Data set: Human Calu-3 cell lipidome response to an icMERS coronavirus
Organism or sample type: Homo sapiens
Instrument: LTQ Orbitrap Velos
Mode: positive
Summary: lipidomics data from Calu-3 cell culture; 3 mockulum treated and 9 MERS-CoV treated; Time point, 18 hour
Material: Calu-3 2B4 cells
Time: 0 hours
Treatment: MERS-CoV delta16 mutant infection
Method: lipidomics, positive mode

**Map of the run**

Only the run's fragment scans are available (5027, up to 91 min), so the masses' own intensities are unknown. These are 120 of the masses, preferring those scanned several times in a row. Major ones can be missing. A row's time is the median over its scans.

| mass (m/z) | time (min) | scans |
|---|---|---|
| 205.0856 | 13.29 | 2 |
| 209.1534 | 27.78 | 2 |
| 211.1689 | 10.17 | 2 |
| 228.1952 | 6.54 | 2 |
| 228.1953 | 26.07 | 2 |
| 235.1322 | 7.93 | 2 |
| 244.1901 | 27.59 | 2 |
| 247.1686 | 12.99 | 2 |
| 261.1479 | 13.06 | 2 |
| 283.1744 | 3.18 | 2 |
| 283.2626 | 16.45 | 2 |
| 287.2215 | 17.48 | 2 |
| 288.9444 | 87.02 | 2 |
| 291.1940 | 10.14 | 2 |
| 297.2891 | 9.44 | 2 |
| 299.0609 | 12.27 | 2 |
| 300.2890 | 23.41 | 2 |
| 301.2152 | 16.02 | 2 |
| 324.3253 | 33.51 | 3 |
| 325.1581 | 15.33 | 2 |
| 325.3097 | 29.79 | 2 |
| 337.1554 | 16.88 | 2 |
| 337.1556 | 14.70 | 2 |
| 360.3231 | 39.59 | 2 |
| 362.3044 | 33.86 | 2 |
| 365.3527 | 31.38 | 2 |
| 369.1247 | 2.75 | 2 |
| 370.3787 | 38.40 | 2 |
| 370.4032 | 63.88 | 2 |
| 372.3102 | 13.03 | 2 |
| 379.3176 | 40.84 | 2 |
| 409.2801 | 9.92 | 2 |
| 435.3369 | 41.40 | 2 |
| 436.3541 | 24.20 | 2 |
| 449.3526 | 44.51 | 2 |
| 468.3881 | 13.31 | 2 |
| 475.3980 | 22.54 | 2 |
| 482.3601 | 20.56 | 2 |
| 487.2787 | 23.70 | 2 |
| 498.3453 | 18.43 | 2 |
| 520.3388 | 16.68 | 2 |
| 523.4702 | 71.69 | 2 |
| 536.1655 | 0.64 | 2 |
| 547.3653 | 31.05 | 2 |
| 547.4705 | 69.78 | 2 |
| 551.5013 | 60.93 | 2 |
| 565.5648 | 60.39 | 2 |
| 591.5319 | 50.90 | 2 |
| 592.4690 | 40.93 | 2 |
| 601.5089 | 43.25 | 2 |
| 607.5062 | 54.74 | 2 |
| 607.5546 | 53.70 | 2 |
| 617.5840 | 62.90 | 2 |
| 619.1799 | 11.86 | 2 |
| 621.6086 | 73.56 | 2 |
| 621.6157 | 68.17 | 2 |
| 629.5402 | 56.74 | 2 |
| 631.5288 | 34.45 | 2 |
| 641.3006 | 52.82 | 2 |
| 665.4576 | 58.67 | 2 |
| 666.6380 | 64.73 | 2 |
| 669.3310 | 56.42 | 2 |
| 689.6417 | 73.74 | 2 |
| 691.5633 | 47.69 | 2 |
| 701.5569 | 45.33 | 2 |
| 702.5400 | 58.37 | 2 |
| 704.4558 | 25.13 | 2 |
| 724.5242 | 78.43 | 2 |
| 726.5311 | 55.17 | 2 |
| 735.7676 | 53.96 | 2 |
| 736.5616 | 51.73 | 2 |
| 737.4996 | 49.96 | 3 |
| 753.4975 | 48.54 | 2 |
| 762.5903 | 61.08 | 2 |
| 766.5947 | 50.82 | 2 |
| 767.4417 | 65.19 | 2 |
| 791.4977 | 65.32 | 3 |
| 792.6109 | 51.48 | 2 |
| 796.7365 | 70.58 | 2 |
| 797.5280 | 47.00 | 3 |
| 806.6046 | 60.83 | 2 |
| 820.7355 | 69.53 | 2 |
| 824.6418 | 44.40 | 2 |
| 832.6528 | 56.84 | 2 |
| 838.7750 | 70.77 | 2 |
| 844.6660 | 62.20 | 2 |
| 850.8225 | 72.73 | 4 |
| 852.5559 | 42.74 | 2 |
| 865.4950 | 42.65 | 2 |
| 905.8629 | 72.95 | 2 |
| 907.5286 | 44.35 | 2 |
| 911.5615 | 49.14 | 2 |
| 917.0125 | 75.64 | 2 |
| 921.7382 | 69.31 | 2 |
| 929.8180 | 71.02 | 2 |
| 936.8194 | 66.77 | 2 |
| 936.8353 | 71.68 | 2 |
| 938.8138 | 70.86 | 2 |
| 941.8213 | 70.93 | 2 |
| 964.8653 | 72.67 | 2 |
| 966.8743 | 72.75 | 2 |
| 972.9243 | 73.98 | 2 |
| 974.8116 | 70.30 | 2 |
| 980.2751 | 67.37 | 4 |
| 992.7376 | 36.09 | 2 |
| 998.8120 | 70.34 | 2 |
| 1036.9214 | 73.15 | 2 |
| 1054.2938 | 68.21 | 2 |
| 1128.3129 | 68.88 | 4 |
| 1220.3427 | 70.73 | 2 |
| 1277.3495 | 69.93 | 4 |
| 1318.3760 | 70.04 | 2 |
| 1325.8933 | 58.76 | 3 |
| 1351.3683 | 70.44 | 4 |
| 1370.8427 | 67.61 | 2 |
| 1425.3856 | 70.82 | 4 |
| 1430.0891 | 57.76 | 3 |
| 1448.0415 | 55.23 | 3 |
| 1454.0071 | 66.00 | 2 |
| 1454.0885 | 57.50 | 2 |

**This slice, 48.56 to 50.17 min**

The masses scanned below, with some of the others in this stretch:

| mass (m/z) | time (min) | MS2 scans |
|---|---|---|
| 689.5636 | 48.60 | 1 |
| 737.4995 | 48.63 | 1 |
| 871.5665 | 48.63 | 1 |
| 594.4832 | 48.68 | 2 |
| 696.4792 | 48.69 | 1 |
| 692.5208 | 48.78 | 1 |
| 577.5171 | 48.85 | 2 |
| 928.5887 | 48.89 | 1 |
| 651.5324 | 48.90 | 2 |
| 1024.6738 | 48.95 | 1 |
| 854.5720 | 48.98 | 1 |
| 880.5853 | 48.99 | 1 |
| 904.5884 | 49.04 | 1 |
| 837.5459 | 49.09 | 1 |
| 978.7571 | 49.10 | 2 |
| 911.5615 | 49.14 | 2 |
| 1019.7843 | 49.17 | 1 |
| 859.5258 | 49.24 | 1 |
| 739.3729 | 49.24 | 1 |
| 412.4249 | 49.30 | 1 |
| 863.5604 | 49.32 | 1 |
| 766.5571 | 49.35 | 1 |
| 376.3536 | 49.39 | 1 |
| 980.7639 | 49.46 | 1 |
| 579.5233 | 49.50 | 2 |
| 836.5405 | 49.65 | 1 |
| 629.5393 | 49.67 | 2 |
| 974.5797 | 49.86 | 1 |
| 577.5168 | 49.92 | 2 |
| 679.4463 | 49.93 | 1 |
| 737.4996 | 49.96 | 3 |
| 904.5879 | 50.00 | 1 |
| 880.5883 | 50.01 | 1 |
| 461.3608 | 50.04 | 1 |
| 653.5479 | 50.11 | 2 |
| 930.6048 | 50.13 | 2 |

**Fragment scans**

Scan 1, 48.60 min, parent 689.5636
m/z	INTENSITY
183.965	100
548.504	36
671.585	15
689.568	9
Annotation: Reads as inorganic or metal-containing ion. (p = 0.65)

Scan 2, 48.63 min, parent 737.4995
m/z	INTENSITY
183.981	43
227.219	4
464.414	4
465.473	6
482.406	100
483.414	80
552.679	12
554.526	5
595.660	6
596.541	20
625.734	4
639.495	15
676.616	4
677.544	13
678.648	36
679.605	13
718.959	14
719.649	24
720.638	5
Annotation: Best ion formula, uncertain: C44H70N2O5P+. Another ion of the same compound would help confirm this.

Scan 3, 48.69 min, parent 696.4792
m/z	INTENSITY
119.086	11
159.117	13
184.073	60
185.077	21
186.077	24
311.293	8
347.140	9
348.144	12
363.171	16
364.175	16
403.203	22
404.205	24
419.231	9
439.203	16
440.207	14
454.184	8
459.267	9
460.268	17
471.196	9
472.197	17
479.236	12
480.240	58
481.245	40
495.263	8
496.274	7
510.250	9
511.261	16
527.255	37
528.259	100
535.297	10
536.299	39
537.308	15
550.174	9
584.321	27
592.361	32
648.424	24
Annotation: Small ions: 159.117 C12H15+, 119.086 C9H11+. No confident formula. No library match.

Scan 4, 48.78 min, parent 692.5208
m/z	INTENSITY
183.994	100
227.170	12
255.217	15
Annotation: Best ion formula, uncertain: C37H75NO8P+.

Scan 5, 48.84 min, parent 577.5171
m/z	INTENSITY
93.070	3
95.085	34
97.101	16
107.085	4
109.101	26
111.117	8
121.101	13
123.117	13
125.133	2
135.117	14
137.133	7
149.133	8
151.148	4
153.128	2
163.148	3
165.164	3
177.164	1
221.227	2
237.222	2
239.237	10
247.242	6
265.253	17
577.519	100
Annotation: Composition C37H69O4+; not identified further. (p = 1.00). Likely class: Glycerolipids.
Peaks: 577.519 C37H69O4+ (precursor); 265.253 C18H33O+; 247.242 C18H31+; 239.237 C16H31O+; 237.222 C16H29O+; 221.227 C16H29+; 177.164 C13H21+; 165.164 C12H21+; 163.148 C12H19+; 153.128 C10H17O+; 151.148 C11H19+; 149.133 C11H17+; 137.133 C10H17+; 135.117 C10H15+; 125.133 C9H17+; 123.117 C9H15+; 121.101 C9H13+; 111.117 C8H15+; 109.101 C8H13+; 107.085 C8H11+; 97.101 C7H13+; 95.085 C7H11+; 93.070 C7H9+

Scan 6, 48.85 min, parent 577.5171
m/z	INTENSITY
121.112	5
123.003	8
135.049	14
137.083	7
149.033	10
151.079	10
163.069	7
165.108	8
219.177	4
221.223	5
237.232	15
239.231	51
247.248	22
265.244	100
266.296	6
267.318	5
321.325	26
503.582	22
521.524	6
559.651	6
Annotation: Best ion formula, uncertain: C37H69O4+. Some main peaks are unassigned, so the spectrum may be mixed.

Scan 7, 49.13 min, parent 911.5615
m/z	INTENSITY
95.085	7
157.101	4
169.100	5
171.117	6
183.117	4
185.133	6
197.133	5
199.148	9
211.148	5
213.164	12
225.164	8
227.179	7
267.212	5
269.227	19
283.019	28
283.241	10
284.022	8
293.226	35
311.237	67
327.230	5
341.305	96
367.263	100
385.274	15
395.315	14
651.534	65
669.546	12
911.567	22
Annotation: Likely formula C49H83O13P ([M+H]+, ion C49H84O13P+). (p = 0.94). Likely class: Glycerophospholipids.
Peaks: 911.567 C49H84O13P+ (precursor); 395.315 C24H43O4+; 385.274 C25H37O3+; 367.263 C25H35O2+; 341.305 C21H41O3+; 327.230 C15H36O5P+; 311.237 C22H31O+; 293.226 C22H29+; 283.241 C21H31+; 269.227 C20H29+; 267.212 C20H27+; 227.179 C17H23+; 225.164 C17H21+; 213.164 C16H21+; 211.148 C16H19+; 199.148 C15H19+; 197.133 C15H17+; 185.133 C14H17+; 183.117 C14H15+; 171.117 C13H15+; 169.100 C13H13+; 157.101 C12H13+; 95.085 C7H11+

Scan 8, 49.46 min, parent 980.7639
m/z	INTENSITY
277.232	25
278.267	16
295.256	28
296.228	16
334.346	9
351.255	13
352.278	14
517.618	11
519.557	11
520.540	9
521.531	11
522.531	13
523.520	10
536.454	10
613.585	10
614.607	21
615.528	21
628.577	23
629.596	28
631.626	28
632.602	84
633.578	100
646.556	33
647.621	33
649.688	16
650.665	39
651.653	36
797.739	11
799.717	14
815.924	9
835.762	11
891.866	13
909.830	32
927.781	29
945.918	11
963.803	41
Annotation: Best ion formula, uncertain: C57H104NO11+. What was isolated is the M+2 isotope of that ion.

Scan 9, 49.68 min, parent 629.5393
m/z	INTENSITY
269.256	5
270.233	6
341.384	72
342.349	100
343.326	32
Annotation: Best ion formula, uncertain: C41H71O4+. What was isolated is the M+2 isotope of that ion.

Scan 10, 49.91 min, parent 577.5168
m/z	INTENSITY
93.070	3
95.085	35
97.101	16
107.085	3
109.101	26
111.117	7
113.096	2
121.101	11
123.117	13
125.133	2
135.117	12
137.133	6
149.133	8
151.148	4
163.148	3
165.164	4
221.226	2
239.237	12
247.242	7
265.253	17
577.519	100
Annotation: Composition C37H69O4+; not identified further. (p = 1.00). Likely class: Glycerolipids.
Peaks: 577.519 C37H69O4+ (precursor); 265.253 C18H33O+; 247.242 C18H31+; 239.237 C16H31O+; 221.226 C16H29+; 165.164 C12H21+; 163.148 C12H19+; 151.148 C11H19+; 149.133 C11H17+; 137.133 C10H17+; 135.117 C10H15+; 125.133 C9H17+; 123.117 C9H15+; 121.101 C9H13+; 113.096 C7H13O+; 111.117 C8H15+; 109.101 C8H13+; 107.085 C8H11+; 97.101 C7H13+; 95.085 C7H11+; 93.070 C7H9+

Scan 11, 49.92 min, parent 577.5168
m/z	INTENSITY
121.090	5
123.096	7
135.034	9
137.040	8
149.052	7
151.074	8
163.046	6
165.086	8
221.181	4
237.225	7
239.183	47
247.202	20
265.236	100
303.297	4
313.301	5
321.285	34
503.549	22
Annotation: Composition C37H69O4+; not identified further. This scan alone may not settle the call. Some main peaks are unassigned, so the spectrum may be mixed.

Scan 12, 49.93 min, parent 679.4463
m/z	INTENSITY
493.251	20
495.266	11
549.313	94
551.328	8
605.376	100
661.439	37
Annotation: Mass differences fit H2O to 661.439. Candidate ion formulas, none certain: C42H64O5P+, score 0.44; C32H63N4O11+, score 0.16. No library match.

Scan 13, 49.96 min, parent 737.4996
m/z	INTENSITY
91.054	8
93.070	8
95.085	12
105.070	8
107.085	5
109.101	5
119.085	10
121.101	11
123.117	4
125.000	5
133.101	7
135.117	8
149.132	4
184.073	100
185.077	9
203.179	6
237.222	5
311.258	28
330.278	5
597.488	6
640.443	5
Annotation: Small ions: 135.117 C10H15+, 133.101 C10H13+, 121.101 C9H13+, 119.085 C9H11+, 105.070 C8H9+, 95.085 C7H11+, 93.070 C7H9+, 91.054 C7H7+. No confident formula. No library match.

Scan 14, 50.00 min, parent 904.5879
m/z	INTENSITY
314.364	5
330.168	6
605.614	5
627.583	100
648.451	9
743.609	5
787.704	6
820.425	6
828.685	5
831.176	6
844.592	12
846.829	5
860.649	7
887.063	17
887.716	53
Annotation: Probably PI 38:4, C47H83O13P, as [M+NH4]+. (p = 0.74).
Peaks: 627.583 C39H80O3P+; 330.168 C12H29NO7P+

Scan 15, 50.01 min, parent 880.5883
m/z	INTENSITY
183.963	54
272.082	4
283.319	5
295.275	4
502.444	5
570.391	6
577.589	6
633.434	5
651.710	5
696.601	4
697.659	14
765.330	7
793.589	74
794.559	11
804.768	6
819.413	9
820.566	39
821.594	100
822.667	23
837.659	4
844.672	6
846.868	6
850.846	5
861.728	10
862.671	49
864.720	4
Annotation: Best ion formula, uncertain: C45H87NO13P+. Another ion of the same compound would help confirm this.

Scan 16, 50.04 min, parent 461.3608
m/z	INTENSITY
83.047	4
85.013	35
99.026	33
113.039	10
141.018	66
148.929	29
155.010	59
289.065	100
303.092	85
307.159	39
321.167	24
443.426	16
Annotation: Composition C29H49O4+; not identified further. This scan alone may not settle the call. Some main peaks are unassigned, so the spectrum may be mixed.

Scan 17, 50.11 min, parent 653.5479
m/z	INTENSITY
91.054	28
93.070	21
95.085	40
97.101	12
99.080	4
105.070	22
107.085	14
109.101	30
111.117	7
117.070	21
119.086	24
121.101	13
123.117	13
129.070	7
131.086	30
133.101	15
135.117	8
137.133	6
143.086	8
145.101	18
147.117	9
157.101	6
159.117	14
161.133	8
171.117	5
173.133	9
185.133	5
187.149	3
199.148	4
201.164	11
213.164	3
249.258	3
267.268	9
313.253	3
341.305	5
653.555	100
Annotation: Candidate ion formulas, none certain: C43H73O4+, score 0.83. The first would be C43H72O4 as [M+H]+. Assuming C43H73O4+: assigned ions: 341.305 C21H41O3+, 313.253 C22H33O+, 267.268 C18H35O+, 249.258 C18H33+, 213.164 C16H21+, 201.164 C15H21+, 199.148 C15H19+, 187.149 C14H19+, 185.133 C14H17+, 173.133 C13H17+, 171.117 C13H15+, 161.133 C12H17+, 159.117 C12H15+, 157.101 C12H13+, 147.117 C11H15+, 145.101 C11H13+, 143.086 C11H11+, 137.133 C10H17+, 135.117 C10H15+, 133.101 C10H13+, 131.086 C10H11+, 129.070 C10H9+, 123.117 C9H15+, 121.101 C9H13+, 119.086 C9H11+, 117.070 C9H9+, 111.117 C8H15+, 109.101 C8H13+, 107.085 C8H11+, 105.070 C8H9+, 99.080 C6H11O+, 97.101 C7H13+, 95.085 C7H11+, 93.070 C7H9+, 91.054 C7H7+. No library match. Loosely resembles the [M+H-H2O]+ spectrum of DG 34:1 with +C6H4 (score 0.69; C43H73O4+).

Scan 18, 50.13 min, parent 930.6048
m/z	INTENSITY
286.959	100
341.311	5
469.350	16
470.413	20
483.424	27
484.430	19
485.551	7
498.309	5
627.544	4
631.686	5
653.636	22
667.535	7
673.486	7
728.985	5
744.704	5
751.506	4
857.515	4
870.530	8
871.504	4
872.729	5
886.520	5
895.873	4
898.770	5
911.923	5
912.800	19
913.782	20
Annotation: Probably PI 40:5, C49H85O13P, as [M+NH4]+. (p = 0.74).
Peaks: 857.515 C45H78O13P+ (loss of C4H11N); 751.506 C46H72O6P+; 673.486 C37H69O10+; 667.535 C36H75O10+

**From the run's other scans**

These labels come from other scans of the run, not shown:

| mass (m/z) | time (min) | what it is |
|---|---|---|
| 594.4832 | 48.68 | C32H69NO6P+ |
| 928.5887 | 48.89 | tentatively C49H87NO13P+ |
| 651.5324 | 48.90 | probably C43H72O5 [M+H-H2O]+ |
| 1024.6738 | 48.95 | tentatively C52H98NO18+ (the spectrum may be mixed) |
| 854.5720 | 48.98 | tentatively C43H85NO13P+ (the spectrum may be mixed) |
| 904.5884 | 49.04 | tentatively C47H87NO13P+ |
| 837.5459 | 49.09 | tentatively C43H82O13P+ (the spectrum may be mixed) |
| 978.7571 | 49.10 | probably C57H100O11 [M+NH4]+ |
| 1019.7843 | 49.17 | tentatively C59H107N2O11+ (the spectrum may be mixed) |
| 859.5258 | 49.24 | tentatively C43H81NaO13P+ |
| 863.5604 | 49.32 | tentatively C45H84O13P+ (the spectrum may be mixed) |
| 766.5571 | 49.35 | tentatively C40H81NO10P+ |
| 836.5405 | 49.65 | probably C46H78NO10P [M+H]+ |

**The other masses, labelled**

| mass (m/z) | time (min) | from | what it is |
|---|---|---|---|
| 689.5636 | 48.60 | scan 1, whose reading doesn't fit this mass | unassigned |
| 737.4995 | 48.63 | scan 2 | tentatively C44H70N2O5P+ |
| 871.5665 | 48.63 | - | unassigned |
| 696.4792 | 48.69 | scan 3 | unassigned |
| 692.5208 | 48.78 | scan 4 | tentatively C37H75NO8P+ |
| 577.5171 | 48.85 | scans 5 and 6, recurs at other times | C37H69O4+ (perhaps background, or a peak's tail) |
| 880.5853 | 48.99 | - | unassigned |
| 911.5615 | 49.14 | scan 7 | probably C49H83O13P [M+H]+ |
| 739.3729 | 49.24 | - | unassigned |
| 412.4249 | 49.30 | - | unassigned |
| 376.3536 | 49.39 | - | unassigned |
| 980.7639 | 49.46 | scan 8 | perhaps an isotope peak of C57H104NO11+ |
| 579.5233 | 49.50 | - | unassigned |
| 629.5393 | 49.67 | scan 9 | perhaps an isotope peak of C41H71O4+ |
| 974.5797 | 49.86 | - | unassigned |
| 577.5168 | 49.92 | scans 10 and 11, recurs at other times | C37H69O4+ (perhaps background, or a peak's tail) |
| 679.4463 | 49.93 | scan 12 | unassigned |
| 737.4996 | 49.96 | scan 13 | unassigned |
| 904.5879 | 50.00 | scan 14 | likely PI 38:4, C47H83O13P [M+NH4]+ |
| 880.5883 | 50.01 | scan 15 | tentatively C45H87NO13P+ |
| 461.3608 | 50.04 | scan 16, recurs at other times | probably C29H49O4+ (the spectrum may be mixed) (perhaps background, or a peak's tail) |
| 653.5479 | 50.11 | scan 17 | unassigned |
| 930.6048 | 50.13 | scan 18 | likely PI 40:5, C49H85O13P [M+NH4]+ |